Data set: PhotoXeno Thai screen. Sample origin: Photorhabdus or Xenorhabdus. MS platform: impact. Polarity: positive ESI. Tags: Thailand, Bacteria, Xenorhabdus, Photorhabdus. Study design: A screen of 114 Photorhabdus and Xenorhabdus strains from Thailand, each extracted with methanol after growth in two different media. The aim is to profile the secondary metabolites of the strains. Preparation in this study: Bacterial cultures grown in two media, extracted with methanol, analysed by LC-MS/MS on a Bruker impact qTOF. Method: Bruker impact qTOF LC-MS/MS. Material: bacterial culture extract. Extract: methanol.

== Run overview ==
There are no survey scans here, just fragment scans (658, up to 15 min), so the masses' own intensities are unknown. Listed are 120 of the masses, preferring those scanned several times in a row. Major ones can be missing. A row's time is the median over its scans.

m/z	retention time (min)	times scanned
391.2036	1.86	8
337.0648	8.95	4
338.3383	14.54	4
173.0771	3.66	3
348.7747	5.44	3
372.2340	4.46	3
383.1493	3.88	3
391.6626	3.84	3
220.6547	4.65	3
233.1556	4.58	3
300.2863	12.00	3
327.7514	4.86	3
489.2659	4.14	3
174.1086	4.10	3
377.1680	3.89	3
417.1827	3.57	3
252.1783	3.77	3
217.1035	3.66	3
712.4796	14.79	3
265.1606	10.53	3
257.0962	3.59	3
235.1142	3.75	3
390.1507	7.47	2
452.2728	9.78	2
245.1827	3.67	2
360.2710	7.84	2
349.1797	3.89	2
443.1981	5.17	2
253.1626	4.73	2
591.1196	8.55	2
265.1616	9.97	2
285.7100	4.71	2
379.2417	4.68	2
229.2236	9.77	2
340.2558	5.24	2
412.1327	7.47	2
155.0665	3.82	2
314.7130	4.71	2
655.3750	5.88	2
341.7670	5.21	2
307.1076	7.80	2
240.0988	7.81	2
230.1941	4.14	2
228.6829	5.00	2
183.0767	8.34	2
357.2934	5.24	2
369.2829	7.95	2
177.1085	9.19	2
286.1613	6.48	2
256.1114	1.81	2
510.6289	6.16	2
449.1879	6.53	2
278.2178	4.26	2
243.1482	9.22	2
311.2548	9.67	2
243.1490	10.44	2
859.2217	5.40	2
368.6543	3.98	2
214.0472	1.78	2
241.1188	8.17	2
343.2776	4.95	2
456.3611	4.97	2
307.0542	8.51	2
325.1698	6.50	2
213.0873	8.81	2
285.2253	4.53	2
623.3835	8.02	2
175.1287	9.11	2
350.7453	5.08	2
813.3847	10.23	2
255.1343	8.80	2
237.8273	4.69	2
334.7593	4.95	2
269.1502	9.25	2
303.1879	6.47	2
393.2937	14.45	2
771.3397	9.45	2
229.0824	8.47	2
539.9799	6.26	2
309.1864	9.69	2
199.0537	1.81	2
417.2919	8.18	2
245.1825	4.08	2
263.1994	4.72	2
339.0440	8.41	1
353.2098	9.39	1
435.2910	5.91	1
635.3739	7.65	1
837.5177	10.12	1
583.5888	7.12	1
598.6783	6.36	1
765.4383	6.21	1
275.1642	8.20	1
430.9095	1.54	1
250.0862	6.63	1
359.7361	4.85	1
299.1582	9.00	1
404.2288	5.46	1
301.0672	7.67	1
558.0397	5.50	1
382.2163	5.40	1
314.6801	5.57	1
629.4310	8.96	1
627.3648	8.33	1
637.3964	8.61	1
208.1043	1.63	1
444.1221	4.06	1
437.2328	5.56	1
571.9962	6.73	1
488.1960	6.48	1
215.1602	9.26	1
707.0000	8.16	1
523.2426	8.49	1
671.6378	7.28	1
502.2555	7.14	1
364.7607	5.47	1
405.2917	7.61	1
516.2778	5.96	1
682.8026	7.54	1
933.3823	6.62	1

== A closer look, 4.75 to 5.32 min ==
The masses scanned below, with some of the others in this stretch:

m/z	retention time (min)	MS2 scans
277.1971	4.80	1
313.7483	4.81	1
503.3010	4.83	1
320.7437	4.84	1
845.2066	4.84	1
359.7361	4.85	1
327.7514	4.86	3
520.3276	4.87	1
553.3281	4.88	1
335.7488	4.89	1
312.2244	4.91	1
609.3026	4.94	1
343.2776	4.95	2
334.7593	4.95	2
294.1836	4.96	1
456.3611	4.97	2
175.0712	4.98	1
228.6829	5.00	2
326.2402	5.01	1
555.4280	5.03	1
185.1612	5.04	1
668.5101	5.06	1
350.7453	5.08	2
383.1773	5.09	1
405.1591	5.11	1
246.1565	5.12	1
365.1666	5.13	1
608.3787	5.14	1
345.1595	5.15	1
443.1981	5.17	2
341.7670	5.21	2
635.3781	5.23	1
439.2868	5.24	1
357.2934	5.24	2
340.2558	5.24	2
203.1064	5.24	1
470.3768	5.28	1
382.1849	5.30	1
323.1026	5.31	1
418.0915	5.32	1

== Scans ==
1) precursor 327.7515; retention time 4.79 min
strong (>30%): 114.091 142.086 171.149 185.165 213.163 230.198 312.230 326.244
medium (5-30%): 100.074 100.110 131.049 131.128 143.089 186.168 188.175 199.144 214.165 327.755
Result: Small ions: 100.110 C6H14N+.

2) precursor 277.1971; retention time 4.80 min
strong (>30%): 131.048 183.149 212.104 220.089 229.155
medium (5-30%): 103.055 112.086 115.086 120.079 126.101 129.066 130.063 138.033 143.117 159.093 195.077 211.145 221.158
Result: Small ions: 115.086 C5H11N2O+.

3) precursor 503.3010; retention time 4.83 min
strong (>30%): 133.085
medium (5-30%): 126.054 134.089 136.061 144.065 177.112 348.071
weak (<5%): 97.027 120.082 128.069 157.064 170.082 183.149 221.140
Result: [M+H]+ of C22H46O12, probably undecaethylene glycol, OCCOCCOCCOCCOCCOCCOCCOCCOCCOCCOCCO. (p = 0.83).
Ranked candidates for C22H46O12 [M+H]+: undecaethylene glycol, OCCOCCOCCOCCOCCOCCOCCOCCOCCOCCOCCO (0.83); other (0.17)
Fragment ions: 221.140 C10H21O5+; 177.112 C8H17O4+; 133.085 C6H13O3+

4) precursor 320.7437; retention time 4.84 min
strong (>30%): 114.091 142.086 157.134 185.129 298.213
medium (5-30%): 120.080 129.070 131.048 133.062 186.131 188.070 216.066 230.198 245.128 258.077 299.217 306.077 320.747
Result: Unassigned.

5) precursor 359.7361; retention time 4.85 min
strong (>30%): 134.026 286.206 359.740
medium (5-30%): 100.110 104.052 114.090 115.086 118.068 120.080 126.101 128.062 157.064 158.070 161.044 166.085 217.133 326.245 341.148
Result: Small ions: 115.086 C5H11N2O+, 100.110 C6H14N+.

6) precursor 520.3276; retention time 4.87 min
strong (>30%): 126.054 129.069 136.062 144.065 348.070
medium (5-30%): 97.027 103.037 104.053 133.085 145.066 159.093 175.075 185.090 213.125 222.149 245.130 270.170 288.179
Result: Comes out with scan 3, and together they fit one molecule, C22H46O12, as [M+H]+ there and [M+NH4]+ here. That would make the ion C22H50NO12+.
Fragment ions: 270.170 C14H24NO4+; 245.130 C19H17+; 222.149 C13H20NO2+; 213.125 C15H17O+; 175.075 C11H11O2+; 133.085 C6H13O3+; 129.069 C10H9+; 103.037 C4H7O3+; 97.027 C5H5O2+

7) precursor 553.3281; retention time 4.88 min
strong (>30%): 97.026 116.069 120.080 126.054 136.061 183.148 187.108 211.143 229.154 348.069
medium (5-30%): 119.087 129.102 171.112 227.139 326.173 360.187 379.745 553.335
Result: C26H45N6O7+; most likely C26H44N6O7 as [M+H]+. No structure assigned. A better scan would help confirm this. (p = 0.77).
Fragment ions: 553.335 C26H45N6O7+ precursor; 229.154 C11H21N2O3+; 227.139 C11H19N2O3+; 211.143 C11H19N2O2+; 187.108 C8H15N2O3+; 183.148 C10H19N2O+; 171.112 C8H15N2O2+; 129.102 C6H13N2O+; 126.054 C6H8NO2+; 120.080 C8H10N+; 116.069 C5H10NO2+

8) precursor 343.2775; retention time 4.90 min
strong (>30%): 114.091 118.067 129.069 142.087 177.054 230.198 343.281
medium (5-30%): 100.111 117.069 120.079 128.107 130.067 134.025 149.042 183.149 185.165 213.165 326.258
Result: Best ion formula, uncertain: C16H35N6O2+. A better scan would help confirm this. (p = 0.72).
Fragment ions: 343.281 C16H35N6O2+ precursor; 230.198 C10H24N5O+; 185.165 C10H21N2O+; 183.149 C10H19N2O+; 142.087 C7H12NO2+; 134.025 C7H4NO2+; 129.069 C10H9+; 128.107 C7H14NO+; 120.079 C8H10N+; 117.069 C9H9+; 114.091 C6H12NO+; 100.111 C6H14N+

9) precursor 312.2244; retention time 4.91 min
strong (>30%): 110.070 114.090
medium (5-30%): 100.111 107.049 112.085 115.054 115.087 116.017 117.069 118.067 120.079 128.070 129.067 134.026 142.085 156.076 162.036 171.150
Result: Small ions: 171.150 C9H19N2O+, 115.087 C5H11N2O+, 100.111 C6H14N+.

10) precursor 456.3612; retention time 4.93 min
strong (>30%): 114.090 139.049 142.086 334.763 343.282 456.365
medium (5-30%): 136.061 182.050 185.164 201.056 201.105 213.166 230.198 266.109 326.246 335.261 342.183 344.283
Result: No confident match or formula.

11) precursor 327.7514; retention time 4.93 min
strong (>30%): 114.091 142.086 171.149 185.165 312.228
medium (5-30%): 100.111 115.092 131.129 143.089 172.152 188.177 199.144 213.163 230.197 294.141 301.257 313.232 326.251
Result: Small ions: 100.111 C6H14N+.

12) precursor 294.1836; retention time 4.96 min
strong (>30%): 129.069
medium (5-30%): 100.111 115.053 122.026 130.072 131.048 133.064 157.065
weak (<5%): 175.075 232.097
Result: Ranked ion formulas (unconfirmed): C20H24NO+, score 0.83. The first would be C20H23NO as [M+H]+. Under C20H24NO+: assigned product ions: 157.065 C11H9O+, 133.064 C9H9O+, 131.048 C9H7O+, 129.069 C10H9+, 115.053 C9H7+, 100.111 C6H14N+.

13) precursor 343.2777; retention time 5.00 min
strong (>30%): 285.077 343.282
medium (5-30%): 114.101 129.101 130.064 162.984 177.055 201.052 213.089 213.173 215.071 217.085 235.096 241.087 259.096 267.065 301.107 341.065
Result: Best ion formula, uncertain: C16H35N6O2+. A better scan would help confirm this. Much of the strong signal is not assigned to this ion.

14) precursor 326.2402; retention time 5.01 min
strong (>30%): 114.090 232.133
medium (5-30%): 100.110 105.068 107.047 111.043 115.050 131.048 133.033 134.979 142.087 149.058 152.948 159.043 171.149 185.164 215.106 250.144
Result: Small ions: 100.110 C6H14N+. Ranked ion formulas (unconfirmed): C17H32N3O3+, score 0.18.

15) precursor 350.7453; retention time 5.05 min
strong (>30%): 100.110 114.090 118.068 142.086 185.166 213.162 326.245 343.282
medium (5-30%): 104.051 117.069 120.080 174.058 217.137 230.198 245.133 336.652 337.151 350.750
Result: Small ions: 100.110 C6H14N+.

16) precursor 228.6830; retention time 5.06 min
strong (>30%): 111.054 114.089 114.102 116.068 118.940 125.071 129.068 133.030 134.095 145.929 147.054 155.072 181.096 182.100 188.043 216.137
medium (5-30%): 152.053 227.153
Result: No annotation.

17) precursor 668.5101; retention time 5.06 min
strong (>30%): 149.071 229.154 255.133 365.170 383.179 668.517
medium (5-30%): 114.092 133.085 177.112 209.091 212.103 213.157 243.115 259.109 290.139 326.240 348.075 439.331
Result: C33H66N9O5+; most likely C33H65N9O5 as [M+H]+. No structure assigned. (p = 0.82). Class: Carboxylic acids and derivatives. A better scan would help confirm this.
Ranked candidates for C33H65N9O5 [M+H]+: mevalagmapeptide, CNC(C(=O)NC(C(=O)N(C)C(C(=O)N(C)C(C(=O)NC(C(=O)NCCCCN=C(N)N)C(C)C)C(C)C)C(C)C)C(C)C)C(C)C (0.24); other (0.76)
Fragment ions: 668.517 C33H66N9O5+ precursor; 439.331 C17H43N8O5+; 229.154 C11H21N2O3+; 212.103 C9H14N3O3+; 209.091 C10H13N2O3+; 149.071 C8H9N2O+; 114.092 C6H12NO+

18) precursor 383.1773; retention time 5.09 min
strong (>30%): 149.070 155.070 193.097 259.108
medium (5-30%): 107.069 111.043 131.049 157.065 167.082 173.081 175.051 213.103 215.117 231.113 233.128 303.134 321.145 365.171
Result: C18H27N2O7+; most likely C18H26N2O7 as [M+H]+. No structure assigned. A better scan would help confirm this. (p = 0.85).
Fragment ions: 365.171 C18H25N2O6+; 321.145 C16H21N2O5+; 303.134 C16H19N2O4+; 233.128 C13H17N2O2+; 231.113 C13H15N2O2+; 215.117 C13H15N2O+; 193.097 C10H13N2O2+; 175.051 C9H7N2O2+; 173.081 C8H13O4+; 167.082 C8H11N2O2+; 157.065 C11H9O+; 155.070 C8H11O3+; 149.070 C8H9N2O+; 131.049 C9H7O+; 111.043 C6H7O2+; 107.069 C4H11O3+

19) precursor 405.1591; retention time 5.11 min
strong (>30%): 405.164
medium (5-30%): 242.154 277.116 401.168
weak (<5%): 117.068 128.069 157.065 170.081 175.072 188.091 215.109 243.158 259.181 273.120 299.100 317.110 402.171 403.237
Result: Appears at about the same time as scan 18, and together they fit one molecule, C18H26N2O7, as [M+H]+ there and [M+Na]+ here. The ion is then C18H26N2NaO7+.
Fragment ions: 405.164 C18H26N2NaO7+ precursor; 273.120 C13H18N2NaO3+; 259.181 C16H23N2O+; 242.154 C16H20NO+; 188.091 C8H14NO4+; 170.081 C8H12NO3+; 157.065 C11H9O+

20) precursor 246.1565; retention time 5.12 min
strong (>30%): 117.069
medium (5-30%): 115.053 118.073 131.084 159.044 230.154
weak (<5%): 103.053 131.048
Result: Ranked ion formulas (unconfirmed): C14H20N3O+, score 0.09.

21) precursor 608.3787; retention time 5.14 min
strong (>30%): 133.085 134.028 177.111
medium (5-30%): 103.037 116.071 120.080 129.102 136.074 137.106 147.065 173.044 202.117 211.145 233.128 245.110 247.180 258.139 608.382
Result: Best ion formula, uncertain: C26H58NO14+. A better scan would help confirm this. (p = 0.79).
Fragment ions: 608.382 C26H58NO14+ precursor; 211.145 C16H19+; 177.111 C8H17O4+; 173.044 C7H9O5+; 147.065 C6H11O4+; 133.085 C6H13O3+; 103.037 C4H7O3+

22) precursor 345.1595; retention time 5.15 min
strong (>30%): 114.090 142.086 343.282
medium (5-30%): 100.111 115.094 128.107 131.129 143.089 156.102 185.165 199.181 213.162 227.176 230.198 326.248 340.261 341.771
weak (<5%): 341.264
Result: Small ions: 131.129 C5H15N4+, 100.111 C6H14N+.

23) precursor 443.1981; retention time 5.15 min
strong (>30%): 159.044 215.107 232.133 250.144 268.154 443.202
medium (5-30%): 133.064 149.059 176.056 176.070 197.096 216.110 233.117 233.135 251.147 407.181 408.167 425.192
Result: [M+H]+ of C20H30N2O9, probably Amicoumacin B, CC(C)CC(NC(=O)C(O)C(O)C(N)CC(=O)O)C(O)Cc1cccc(O)c1C(=O)O. (p = 0.74).
Ranked candidates for C20H30N2O9 [M+H]+: Amicoumacin B, CC(C)CC(NC(=O)C(O)C(O)C(N)CC(=O)O)C(O)Cc1cccc(O)c1C(=O)O (0.74); other (0.26)
Fragment ions: 443.202 C20H31N2O9+ precursor; 425.192 C20H29N2O8+; 408.167 C20H26NO8+; 407.181 C20H27N2O7+; 268.154 C14H22NO4+; 250.144 C14H20NO3+; 233.117 C14H17O3+; 232.133 C14H18NO2+; 215.107 C14H15O2+; 197.096 C14H13O+; 176.070 C10H10NO2+; 176.056 C6H10NO5+; 159.044 C10H7O2+; 149.059 C9H9O2+; 133.064 C9H9O+

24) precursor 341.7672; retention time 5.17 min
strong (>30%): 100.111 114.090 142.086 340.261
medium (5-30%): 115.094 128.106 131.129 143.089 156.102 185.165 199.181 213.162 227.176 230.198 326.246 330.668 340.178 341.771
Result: Small ions: 131.129 C5H15N4+, 100.111 C6H14N+.

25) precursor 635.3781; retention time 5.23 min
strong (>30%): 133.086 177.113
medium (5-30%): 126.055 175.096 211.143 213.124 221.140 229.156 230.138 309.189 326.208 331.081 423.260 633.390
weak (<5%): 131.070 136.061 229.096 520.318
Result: [M+H]+ of C28H58O15; best candidate, uncertain: HO-PEG14-OH, OCCOCCOCCOCCOCCOCCOCCOCCOCCOCCOCCOCCOCCOCCO. (p = 0.54).
Ranked candidates for C28H58O15 [M+H]+: HO-PEG14-OH, OCCOCCOCCOCCOCCOCCOCCOCCOCCOCCOCCOCCOCCOCCO (0.54); other (0.46)
Fragment ions: 309.189 C14H29O7+; 229.156 C16H21O+; 213.124 C15H17O+; 177.113 C8H17O4+; 175.096 C8H15O4+; 133.086 C6H13O3+; 131.070 C6H11O3+

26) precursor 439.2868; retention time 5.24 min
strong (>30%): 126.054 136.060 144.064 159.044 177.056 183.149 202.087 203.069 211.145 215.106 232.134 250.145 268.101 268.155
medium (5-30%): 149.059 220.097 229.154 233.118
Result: C22H39N4O5+; most likely C22H38N4O5 as [M+H]+. No structure assigned. A better scan would help confirm this. (p = 0.89).
Fragment ions: 268.155 C14H22NO4+; 250.145 C14H20NO3+; 232.134 C14H18NO2+; 229.154 C11H21N2O3+; 220.097 C12H14NO3+; 215.106 C14H15O2+; 203.069 C12H11O3+; 202.087 C12H12NO2+; 183.149 C10H19N2O+; 159.044 C10H7O2+; 149.059 C9H9O2+; 144.064 C6H10NO3+; 136.060 C4H10NO4+; 126.054 C6H8NO2+

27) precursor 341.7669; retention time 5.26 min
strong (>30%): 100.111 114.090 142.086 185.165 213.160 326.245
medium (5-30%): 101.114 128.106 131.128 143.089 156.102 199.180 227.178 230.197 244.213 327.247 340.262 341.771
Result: Small ions: 131.128 C5H15N4+, 100.111 C6H14N+.

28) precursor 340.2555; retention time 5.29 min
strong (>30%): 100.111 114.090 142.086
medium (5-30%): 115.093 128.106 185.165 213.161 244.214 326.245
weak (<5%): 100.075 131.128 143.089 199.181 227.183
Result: Small ions: 100.111 C6H14N+. Ranked ion formulas (unconfirmed): C18H34N3O3+, score 0.22.

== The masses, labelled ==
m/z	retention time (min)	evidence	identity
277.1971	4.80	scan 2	unknown
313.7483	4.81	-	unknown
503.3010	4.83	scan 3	likely undecaethylene glycol, C22H46O12 [M+H]+, usually a lab contaminant
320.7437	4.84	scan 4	unknown
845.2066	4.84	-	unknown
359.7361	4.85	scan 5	unknown
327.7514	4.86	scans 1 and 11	unknown
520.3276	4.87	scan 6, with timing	probably [M+NH4]+ of the molecule that gives 503.3010 (likely undecaethylene glycol), usually a lab contaminant
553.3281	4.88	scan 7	probably C26H44N6O7 [M+H]+
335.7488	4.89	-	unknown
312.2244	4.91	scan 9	unknown
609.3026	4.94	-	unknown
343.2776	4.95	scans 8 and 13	tentatively C16H35N6O2+
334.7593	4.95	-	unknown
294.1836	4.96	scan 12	unknown
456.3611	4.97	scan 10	unknown
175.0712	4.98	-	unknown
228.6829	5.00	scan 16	unknown
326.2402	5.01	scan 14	unknown
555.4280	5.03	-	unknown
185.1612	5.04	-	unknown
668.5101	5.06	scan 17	probably C33H65N9O5 [M+H]+
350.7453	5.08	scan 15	unknown
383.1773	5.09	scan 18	probably C18H26N2O7 [M+H]+
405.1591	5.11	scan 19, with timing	probably [M+Na]+ of the molecule that gives 383.1773 (C18H26N2O7)
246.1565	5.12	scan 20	unknown
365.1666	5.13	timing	probably [M+H-H2O]+ of the molecule that gives 383.1773 (C18H26N2O7)
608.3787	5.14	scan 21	tentatively C26H58NO14+
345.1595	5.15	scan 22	unknown
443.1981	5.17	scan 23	likely Amicoumacin B, C20H30N2O9 [M+H]+
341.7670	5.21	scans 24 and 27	unknown
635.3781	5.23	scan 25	tentatively HO-PEG14-OH, C28H58O15 [M+H]+, usually a lab contaminant
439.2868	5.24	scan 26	probably C22H38N4O5 [M+H]+
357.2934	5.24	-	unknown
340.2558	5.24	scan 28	unknown
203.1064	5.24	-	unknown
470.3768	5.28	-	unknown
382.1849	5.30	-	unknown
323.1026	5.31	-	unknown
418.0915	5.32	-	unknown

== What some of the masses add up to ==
- At 4.83 min, 2 masses probably come from one molecule, likely undecaethylene glycol (C22H46O12), usually a lab contaminant: 503.3010 [M+H]+ and 520.3276 [M+NH4]+.
- At 5.09 min, 3 masses probably come from one molecule, C18H26N2O7: 383.1773 [M+H]+, 405.1591 [M+Na]+ and 365.1666 [M+H-H2O]+.